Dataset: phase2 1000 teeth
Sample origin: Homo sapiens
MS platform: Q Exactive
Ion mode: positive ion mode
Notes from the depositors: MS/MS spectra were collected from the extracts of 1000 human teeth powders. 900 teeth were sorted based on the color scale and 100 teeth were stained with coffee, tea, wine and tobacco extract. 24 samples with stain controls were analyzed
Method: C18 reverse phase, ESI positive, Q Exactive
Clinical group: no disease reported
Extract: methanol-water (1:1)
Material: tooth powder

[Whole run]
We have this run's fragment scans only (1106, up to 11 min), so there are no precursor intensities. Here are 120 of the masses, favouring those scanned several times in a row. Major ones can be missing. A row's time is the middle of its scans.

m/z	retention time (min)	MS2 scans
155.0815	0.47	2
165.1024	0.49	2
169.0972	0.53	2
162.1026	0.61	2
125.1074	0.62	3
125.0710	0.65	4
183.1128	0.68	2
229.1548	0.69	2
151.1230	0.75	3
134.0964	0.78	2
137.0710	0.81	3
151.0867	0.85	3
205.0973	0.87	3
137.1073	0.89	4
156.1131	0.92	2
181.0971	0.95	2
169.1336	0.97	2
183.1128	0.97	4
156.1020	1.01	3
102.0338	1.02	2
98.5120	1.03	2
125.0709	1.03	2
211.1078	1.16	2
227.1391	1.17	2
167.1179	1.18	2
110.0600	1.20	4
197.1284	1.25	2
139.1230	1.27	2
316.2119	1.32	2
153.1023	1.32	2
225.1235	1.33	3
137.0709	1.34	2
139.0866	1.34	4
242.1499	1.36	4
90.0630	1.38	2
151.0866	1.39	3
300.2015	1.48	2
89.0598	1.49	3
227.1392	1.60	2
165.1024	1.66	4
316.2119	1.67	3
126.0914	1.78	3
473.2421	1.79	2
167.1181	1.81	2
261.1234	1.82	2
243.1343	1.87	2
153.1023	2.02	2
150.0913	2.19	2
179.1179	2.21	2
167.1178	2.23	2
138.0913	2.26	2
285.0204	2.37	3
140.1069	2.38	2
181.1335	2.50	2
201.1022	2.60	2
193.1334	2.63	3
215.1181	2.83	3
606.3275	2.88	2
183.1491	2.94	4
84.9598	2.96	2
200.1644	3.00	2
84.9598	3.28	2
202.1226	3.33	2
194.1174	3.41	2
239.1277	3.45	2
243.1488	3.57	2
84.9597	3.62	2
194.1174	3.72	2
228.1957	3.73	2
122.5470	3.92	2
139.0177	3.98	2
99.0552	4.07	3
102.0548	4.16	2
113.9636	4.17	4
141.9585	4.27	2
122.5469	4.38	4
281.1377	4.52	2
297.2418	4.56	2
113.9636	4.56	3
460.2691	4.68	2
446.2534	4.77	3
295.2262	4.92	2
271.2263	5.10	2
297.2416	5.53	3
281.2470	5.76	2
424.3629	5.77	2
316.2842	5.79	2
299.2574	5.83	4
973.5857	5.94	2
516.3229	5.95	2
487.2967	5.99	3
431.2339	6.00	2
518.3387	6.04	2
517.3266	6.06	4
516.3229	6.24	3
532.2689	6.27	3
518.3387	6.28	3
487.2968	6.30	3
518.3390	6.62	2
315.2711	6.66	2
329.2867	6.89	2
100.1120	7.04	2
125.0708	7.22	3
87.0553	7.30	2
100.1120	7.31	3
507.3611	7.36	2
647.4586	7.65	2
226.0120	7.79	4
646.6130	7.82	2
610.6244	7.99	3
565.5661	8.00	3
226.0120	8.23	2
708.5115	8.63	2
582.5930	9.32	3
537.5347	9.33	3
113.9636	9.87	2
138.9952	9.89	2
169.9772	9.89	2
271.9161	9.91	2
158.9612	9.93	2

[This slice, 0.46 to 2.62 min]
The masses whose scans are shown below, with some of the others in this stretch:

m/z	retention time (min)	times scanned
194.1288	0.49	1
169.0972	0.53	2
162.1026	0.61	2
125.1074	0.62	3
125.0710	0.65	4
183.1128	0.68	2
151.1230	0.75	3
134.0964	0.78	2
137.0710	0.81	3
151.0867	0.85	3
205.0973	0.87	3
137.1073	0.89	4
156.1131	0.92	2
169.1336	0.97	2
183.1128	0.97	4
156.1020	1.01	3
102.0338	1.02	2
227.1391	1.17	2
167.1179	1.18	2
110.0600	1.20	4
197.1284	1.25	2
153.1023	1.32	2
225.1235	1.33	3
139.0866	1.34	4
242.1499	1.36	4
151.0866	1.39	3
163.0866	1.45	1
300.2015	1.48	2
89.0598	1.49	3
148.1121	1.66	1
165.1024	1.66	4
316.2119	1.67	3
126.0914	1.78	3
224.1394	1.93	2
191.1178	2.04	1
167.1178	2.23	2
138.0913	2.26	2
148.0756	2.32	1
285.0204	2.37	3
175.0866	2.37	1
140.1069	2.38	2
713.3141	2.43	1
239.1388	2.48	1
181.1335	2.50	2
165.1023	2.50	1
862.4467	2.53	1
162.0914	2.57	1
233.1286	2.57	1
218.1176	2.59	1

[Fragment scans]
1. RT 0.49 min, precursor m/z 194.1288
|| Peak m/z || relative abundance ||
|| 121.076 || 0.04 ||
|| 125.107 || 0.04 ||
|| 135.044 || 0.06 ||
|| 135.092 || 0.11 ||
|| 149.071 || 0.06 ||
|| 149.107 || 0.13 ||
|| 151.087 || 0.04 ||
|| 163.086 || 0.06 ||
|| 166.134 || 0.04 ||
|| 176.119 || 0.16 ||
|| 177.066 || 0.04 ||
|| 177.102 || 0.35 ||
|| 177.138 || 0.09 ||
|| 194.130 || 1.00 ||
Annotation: Ion formula C10H16N3O+; adduct and structure open. Confidence 0.99.
Assigned peaks: 121.076 C7H9N2+ (C3H7NO lost); 125.107 C7H13N2+ (C3H3NO lost); 135.092 C8H11N2+ (C2H5NO lost); 149.071 C8H9N2O+ (C2H7N lost); 149.107 C9H13N2+ (CH3NO lost); 151.087 C8H11N2O+ (C2H5N lost); 163.086 C9H11N2O+ (CH5N lost); 166.134 C9H16N3+ (CO lost); 176.119 C10H14N3+ (H2O lost); 177.102 C10H13N2O+ (NH3 lost); 194.130 precursor

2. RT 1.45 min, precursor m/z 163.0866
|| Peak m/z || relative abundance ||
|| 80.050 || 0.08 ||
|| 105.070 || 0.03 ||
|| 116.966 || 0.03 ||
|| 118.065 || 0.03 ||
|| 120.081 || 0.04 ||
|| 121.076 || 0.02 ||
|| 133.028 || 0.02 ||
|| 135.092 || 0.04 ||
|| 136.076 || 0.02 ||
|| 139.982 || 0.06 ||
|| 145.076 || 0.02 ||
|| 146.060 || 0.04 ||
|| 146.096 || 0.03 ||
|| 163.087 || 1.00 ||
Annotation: Ion formula C9H11N2O+; adduct and structure open. Confidence 0.99.
Assigned peaks: 80.050 C5H6N+ (C4H5NO lost); 105.070 C8H9+ (CH2N2O lost); 118.065 C8H8N+ (CH3NO lost); 120.081 C8H10N+ (HNCO lost); 121.076 C7H9N2+ (C2H2O lost); 135.092 C8H11N2+ (CO lost); 136.076 C8H10NO+ (HCN lost); 145.076 C9H9N2+ (H2O lost); 146.060 C9H8NO+ (NH3 lost); 163.087 precursor
Candidates for C9H10N2O [M+H]+, with the chance of each: demethylcotinine, O=C1CCC(c2cccnc2)N1 (0.07); N-cyclopropylpyridine-3-carboxamide, O=C(NC1CC1)c1cccnc1 (0.04); something else (0.89)

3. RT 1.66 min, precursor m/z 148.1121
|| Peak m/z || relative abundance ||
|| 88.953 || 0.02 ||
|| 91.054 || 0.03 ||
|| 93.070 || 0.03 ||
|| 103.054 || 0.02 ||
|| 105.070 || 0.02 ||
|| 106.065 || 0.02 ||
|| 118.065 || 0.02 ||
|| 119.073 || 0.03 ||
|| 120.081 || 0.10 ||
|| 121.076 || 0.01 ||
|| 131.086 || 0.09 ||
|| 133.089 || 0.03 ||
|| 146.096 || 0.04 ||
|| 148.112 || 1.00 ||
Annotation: Ion formula C10H14N+; adduct and structure open. Confidence 1.00.
Assigned peaks: 91.054 C7H7+ (C3H7N lost); 93.070 C7H9+ (C3H5N lost); 103.054 C8H7+ (C2H7N lost); 105.070 C8H9+ (C2H5N lost); 106.065 C7H8N+ (C3H6 lost); 118.065 C8H8N+ (C2H6 lost); 119.073 C8H9N+•; 120.081 C8H10N+ (C2H4 lost); 131.086 C10H11+ (NH3 lost); 148.112 precursor

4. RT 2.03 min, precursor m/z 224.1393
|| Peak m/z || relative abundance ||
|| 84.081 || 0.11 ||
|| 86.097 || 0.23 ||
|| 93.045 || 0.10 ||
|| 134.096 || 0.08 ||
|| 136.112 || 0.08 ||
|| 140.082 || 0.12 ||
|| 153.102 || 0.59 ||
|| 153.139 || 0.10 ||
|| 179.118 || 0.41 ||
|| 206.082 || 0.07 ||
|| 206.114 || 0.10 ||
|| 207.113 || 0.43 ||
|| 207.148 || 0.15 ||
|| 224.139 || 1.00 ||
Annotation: C11H18N3O2+; most likely C11H17N3O2 as [M+H]+. No structure assigned. Confidence 0.74.
Assigned peaks: 84.081 C5H10N+ (C6H8N2O2 lost); 86.097 C5H12N+ (C6H6N2O2 lost); 93.045 C5H5N2+ (C6H13NO2 lost); 134.096 C9H12N+ (C2H6N2O2 lost); 136.112 C9H14N+ (C2H4N2O2 lost); 140.082 C6H10N3O+ (C5H8O lost); 153.102 C8H13N2O+ (C3H5NO lost); 153.139 C9H17N2+ (C2HNO2 lost); 179.118 C10H15N2O+ (CH3NO lost); 207.113 C11H15N2O2+ (NH3 lost); 224.139 precursor

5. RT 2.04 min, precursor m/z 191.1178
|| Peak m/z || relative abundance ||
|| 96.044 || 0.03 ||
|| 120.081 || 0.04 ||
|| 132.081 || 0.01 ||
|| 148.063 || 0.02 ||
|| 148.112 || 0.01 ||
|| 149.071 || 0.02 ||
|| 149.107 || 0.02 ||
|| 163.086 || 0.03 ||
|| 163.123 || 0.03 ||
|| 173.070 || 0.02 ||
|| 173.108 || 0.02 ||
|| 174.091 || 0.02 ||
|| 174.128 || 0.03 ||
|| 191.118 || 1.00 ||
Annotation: Ion formula C11H15N2O+; adduct and structure open. Confidence 0.92.
Assigned peaks: 96.044 C5H6NO+ (C6H9N lost); 120.081 C8H10N+ (C3H5NO lost); 132.081 C9H10N+ (C2H5NO lost); 148.063 C8H8N2O+•; 148.112 C10H14N+ (HNCO lost); 149.071 C8H9N2O+ (C3H6 lost); 149.107 C9H13N2+ (C2H2O lost); 163.086 C9H11N2O+ (C2H4 lost); 163.123 C10H15N2+ (CO lost); 173.108 C11H13N2+ (H2O lost); 174.091 C11H12NO+ (NH3 lost); 191.118 precursor

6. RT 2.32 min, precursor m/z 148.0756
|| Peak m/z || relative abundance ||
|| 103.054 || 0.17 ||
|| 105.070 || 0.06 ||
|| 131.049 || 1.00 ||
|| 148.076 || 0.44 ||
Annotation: Ion formula C9H10NO+; adduct and structure open. Confidence 1.00. Likely class: Cinnamic acids and derivatives.
Assigned peaks: 103.054 C8H7+ (CH3NO lost); 105.070 C8H9+ (HNCO lost); 131.049 C9H7O+ (NH3 lost); 148.076 precursor

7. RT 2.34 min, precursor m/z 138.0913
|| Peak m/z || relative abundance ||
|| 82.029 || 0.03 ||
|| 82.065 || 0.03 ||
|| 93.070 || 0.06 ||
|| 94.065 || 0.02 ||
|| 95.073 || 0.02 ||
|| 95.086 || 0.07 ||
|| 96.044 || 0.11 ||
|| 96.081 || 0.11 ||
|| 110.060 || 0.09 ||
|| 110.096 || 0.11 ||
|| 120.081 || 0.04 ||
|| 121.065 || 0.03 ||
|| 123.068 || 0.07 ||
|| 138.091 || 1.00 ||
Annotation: Ion formula C8H12NO+; adduct and structure open. Confidence 1.00.
Assigned peaks: 82.029 C4H4NO+ (C4H8 lost); 82.065 C5H8N+ (C3H4O lost); 93.070 C7H9+ (CH3NO lost); 94.065 C6H8N+ (C2H4O lost); 95.086 C7H11+ (HNCO lost); 96.044 C5H6NO+ (C3H6 lost); 96.081 C6H10N+ (C2H2O lost); 110.060 C6H8NO+ (C2H4 lost); 110.096 C7H12N+ (CO lost); 120.081 C8H10N+ (H2O lost); 121.065 C8H9O+ (NH3 lost); 123.068 C7H9NO+•; 138.091 precursor
Candidates for C8H11NO [M+H]+, with the chance of each: 1-prop-2-enyl-3,4-dihydropyridin-2-one, C=CCN1C=CCCC1=O (0.06); 5-methylidene-1-prop-2-enylpyrrolidin-2-one, C=CCN1C(=C)CCC1=O (0.05); something else (0.89)

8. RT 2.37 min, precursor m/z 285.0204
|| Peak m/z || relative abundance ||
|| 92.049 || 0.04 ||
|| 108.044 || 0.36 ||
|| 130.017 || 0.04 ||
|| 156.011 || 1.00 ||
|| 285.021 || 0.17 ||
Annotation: Level 2: Sulfachloropyridazine | C10H9ClN4O2S | [M+H]+ | Nc1ccc(S(=O)(=O)Nc2ccc(Cl)nn2)cc1. Compound class: Benzenoids > Benzene and substituted derivatives.
Assigned peaks: 92.049 C6H6N+ from *c1ccc(N)cc1; 108.044 C6H6NO+ (C4H4ClN3OS lost); 130.017 C4H5ClN3+ from *Nc1ccc(Cl)nn1; 156.011 C6H6NO2S+ from *S(=O)(=O)c1ccc(N)cc1; 285.021 precursor

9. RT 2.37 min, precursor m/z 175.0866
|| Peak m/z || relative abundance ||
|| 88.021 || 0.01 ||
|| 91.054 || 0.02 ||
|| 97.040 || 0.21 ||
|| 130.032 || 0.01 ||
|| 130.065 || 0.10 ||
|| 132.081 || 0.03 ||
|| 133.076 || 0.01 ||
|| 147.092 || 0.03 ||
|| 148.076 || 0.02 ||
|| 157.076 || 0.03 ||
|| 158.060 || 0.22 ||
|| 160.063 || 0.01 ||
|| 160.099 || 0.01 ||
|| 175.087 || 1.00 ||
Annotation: Ion formula C10H11N2O+; adduct and structure open. Confidence 1.00.
Assigned peaks: 91.054 C7H7+ (C3H4N2O lost); 97.040 C4H5N2O+ (C6H6 lost); 130.065 C9H8N+ (CH3NO lost); 132.081 C9H10N+ (HNCO lost); 133.076 C8H9N2+ (C2H2O lost); 147.092 C9H11N2+ (CO lost); 148.076 C9H10NO+ (HCN lost); 157.076 C10H9N2+ (H2O lost); 158.060 C10H8NO+ (NH3 lost); 175.087 precursor

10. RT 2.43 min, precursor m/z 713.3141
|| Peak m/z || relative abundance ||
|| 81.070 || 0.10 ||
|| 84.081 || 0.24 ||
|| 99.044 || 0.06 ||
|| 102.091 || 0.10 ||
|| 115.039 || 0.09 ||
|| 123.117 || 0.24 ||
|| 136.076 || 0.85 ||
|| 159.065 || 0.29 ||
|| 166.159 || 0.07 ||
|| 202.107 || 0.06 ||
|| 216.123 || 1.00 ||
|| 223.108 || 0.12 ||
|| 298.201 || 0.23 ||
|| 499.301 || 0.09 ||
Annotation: C34H45N6O11+; most likely C34H44N6O11 as [M+H]+. No structure assigned. Confidence 0.90. Likely class: Polypeptides.
Assigned peaks: 81.070 C6H9+; 84.081 C5H10N+; 99.044 C5H7O2+; 102.091 C5H12NO+; 115.039 C5H7O3+; 123.117 C9H15+; 136.076 C8H10NO+; 159.065 C7H11O4+; 166.159 C11H20N+; 202.107 C9H16NO4+; 216.123 C10H18NO4+; 223.108 C11H15N2O3+; 298.201 C16H28NO4+
Candidates for C34H44N6O11 [M+H]+, with the chance of each: CC(C)CC(NC(=O)C1CCC(=O)N1)C(=O)NC(CO)C(=O)NC(Cc1ccc(O)cc1)C(=O)NCC(=O)NC(Cc1ccc(O)cc1)C(=O)O (in silico) (0.14); CCC(C)C(NC(=O)C1CCC(=O)N1)C(=O)NC(CO)C(=O)NC(Cc1ccc(O)cc1)C(=O)NCC(=O)NC(Cc1ccc(O)cc1)C(=O)O (in silico) (0.04); something else (0.82)

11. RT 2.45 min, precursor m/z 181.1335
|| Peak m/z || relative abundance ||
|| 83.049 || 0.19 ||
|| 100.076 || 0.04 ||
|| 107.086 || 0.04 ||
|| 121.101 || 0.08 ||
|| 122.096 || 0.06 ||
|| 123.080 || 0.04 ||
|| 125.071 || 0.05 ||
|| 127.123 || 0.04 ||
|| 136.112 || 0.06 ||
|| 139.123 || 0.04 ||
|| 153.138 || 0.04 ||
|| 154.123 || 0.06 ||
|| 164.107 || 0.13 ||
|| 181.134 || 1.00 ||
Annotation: C10H17N2O+; most likely C10H16N2O as [M+H]+. No structure assigned. Confidence 0.84.
Assigned peaks: 83.049 C5H7O+ (C5H10N2 lost); 100.076 C5H10NO+ (C5H7N lost); 107.086 C8H11+ (C2H6N2O lost); 121.101 C9H13+ (CH4N2O lost); 122.096 C8H12N+ (C2H5NO lost); 123.080 C8H11O+ (C2H6N2 lost); 125.071 C6H9N2O+ (C4H8 lost); 127.123 C7H15N2+ (C3H2O lost); 136.112 C9H14N+ (CH3NO lost); 139.123 C8H15N2+ (C2H2O lost); 153.138 C9H17N2+ (CO lost); 154.123 C9H16NO+ (HCN lost); 164.107 C10H14NO+ (NH3 lost); 181.134 precursor

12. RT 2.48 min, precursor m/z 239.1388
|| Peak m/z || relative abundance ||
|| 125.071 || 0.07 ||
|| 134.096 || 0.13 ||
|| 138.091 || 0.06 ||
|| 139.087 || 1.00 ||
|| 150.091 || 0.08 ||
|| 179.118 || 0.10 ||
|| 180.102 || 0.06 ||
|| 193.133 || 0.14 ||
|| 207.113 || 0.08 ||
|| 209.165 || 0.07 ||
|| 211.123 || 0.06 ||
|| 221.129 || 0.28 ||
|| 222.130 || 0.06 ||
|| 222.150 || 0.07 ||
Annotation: C12H19N2O3+; most likely C12H18N2O3 as [M+H]+. No structure assigned. Confidence 0.84.
Assigned peaks: 125.071 C6H9N2O+ (C6H10O2 lost); 134.096 C9H12N+ (C3H7NO3 lost); 138.091 C8H12NO+ (C4H7NO2 lost); 139.087 C7H11N2O+ (C5H8O2 lost); 150.091 C9H12NO+ (C3H7NO2 lost); 179.118 C10H15N2O+ (C2H4O2 lost); 180.102 C10H14NO2+ (C2H5NO lost); 193.133 C11H17N2O+ (CH2O2 lost); 207.113 C11H15N2O2+ (CH4O lost); 221.129 C12H17N2O2+ (H2O lost)

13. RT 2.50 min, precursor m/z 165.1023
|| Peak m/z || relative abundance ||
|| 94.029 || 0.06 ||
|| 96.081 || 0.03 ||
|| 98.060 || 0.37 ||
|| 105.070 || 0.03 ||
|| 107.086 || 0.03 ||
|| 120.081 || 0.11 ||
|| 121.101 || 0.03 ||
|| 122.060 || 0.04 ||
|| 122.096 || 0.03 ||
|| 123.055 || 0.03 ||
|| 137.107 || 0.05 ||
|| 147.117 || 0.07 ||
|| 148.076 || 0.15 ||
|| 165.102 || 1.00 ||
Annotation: Ion formula C9H13N2O+; adduct and structure open. Confidence 0.93.
Assigned peaks: 94.029 C5H4NO+ (C4H9N lost); 96.081 C6H10N+ (C3H3NO lost); 98.060 C5H8NO+ (C4H5N lost); 105.070 C8H9+ (CH4N2O lost); 107.086 C8H11+ (CH2N2O lost); 120.081 C8H10N+ (CH3NO lost); 122.060 C7H8NO+ (C2H5N lost); 122.096 C8H12N+ (HNCO lost); 123.055 C6H7N2O+ (C3H6 lost); 137.107 C8H13N2+ (CO lost); 148.076 C9H10NO+ (NH3 lost); 165.102 precursor

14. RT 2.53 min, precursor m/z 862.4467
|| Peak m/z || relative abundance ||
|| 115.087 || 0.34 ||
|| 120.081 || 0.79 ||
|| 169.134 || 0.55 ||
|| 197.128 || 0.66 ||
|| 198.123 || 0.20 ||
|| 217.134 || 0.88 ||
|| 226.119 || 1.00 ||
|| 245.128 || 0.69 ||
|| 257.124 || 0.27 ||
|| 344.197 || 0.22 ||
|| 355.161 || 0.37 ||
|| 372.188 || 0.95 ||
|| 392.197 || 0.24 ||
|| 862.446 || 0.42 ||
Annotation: C43H60N9O10+; most likely C43H59N9O10 as [M+H]+. No structure assigned. Confidence 0.94.
Assigned peaks: 115.087 C5H11N2O+; 120.081 C8H10N+; 169.134 C9H17N2O+; 197.128 C10H17N2O2+; 198.123 C9H16N3O2+; 217.134 C13H17N2O+; 226.119 C10H16N3O3+; 245.128 C14H17N2O2+; 344.197 C19H26N3O3+; 862.446 precursor
Candidates for C43H59N9O10 [M+H]+, with the chance of each: CC(C)C(N)C(=O)N1CCCC1C(=O)NC(Cc1ccccc1)C(=O)NC(Cc1ccccc1)C(=O)N1CCCC1C(=O)NC(CCC(N)=O)C(=O)NC(CCC(N)=O)C(=O)O (in silico) (0.21); something else (0.79)

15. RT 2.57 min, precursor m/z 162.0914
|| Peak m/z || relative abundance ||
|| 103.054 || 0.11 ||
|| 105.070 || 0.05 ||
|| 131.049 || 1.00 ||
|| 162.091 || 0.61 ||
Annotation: Ion formula C10H12NO+; adduct and structure open. Confidence 1.00.
Assigned peaks: 103.054 C8H7+ (C2H5NO lost); 105.070 C8H9+ (C2H3NO lost); 131.049 C9H7O+ (CH5N lost); 162.091 precursor

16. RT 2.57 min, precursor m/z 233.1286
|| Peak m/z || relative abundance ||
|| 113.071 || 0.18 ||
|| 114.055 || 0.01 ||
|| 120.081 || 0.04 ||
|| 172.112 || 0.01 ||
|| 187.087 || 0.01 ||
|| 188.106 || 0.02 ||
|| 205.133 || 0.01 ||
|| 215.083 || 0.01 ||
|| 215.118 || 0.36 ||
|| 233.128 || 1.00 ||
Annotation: C13H17N2O2+; most likely C13H16N2O2 as [M+H]+. No structure assigned. Confidence 0.72.
Assigned peaks: 113.071 C5H9N2O+ (C8H8O lost); 120.081 C8H10N+ (C5H7NO2 lost); 188.106 C12H14NO+ (CH3NO lost); 215.118 C13H15N2O+ (H2O lost); 233.128 precursor

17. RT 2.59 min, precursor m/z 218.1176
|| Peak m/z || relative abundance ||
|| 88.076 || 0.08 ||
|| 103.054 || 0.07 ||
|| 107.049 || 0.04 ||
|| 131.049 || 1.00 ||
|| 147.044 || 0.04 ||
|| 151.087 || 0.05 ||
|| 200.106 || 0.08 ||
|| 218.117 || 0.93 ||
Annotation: Ion formula C13H16NO2+; adduct and structure open. Confidence 1.00.
Assigned peaks: 88.076 C4H10NO+ (C9H6O lost); 103.054 C8H7+ (C5H9NO2 lost); 107.049 C7H7O+ (C6H9NO lost); 131.049 C9H7O+ (C4H9NO lost); 147.044 C9H7O2+ (C4H9N lost); 200.106 C13H14NO+ (H2O lost); 218.117 precursor

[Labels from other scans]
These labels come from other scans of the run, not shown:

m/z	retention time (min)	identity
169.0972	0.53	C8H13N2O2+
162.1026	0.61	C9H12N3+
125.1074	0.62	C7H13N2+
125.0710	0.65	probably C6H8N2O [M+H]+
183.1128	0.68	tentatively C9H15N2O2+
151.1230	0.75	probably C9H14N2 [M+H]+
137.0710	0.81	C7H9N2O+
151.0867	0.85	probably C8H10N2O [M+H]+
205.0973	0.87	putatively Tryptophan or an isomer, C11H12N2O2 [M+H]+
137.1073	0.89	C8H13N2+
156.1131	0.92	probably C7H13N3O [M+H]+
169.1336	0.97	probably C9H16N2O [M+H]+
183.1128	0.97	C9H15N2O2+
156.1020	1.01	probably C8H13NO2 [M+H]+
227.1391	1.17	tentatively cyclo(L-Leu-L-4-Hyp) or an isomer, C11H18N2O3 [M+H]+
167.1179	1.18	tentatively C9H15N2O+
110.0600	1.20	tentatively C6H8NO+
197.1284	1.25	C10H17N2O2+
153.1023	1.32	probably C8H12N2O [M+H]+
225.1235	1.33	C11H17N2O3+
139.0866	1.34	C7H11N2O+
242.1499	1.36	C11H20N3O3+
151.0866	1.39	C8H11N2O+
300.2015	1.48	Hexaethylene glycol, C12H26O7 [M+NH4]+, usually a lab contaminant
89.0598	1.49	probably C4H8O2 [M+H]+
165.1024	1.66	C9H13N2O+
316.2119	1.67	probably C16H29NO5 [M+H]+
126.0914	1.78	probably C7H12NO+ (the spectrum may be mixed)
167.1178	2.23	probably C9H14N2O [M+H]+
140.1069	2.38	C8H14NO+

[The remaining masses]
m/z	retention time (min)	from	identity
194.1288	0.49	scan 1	C10H16N3O+
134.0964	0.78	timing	probably [M+H-NH3]+ of the molecule that gives 151.1230 (C9H14N2)
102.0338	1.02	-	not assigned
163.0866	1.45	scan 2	C9H11N2O+
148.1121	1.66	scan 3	C10H14N+
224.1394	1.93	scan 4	probably C11H17N3O2 [M+H]+
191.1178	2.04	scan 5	C11H15N2O+
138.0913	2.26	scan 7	C8H12NO+
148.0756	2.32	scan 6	C9H10NO+
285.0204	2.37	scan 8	putatively Sulfachloropyridazine, C10H9ClN4O2S [M+H]+, often an added standard
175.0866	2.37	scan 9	C10H11N2O+
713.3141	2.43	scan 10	probably C34H44N6O11 [M+H]+
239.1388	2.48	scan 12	probably C12H18N2O3 [M+H]+
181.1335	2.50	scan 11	probably C10H16N2O [M+H]+
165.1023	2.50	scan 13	C9H13N2O+
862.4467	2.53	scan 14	probably C43H59N9O10 [M+H]+
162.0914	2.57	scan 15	C10H12NO+
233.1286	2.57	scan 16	probably C13H16N2O2 [M+H]+
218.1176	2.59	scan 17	C13H16NO2+

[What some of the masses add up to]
- At 0.75 min, 2 masses probably come from one molecule, C9H14N2: 151.1230 [M+H]+ and 134.0964 [M+H-NH3]+.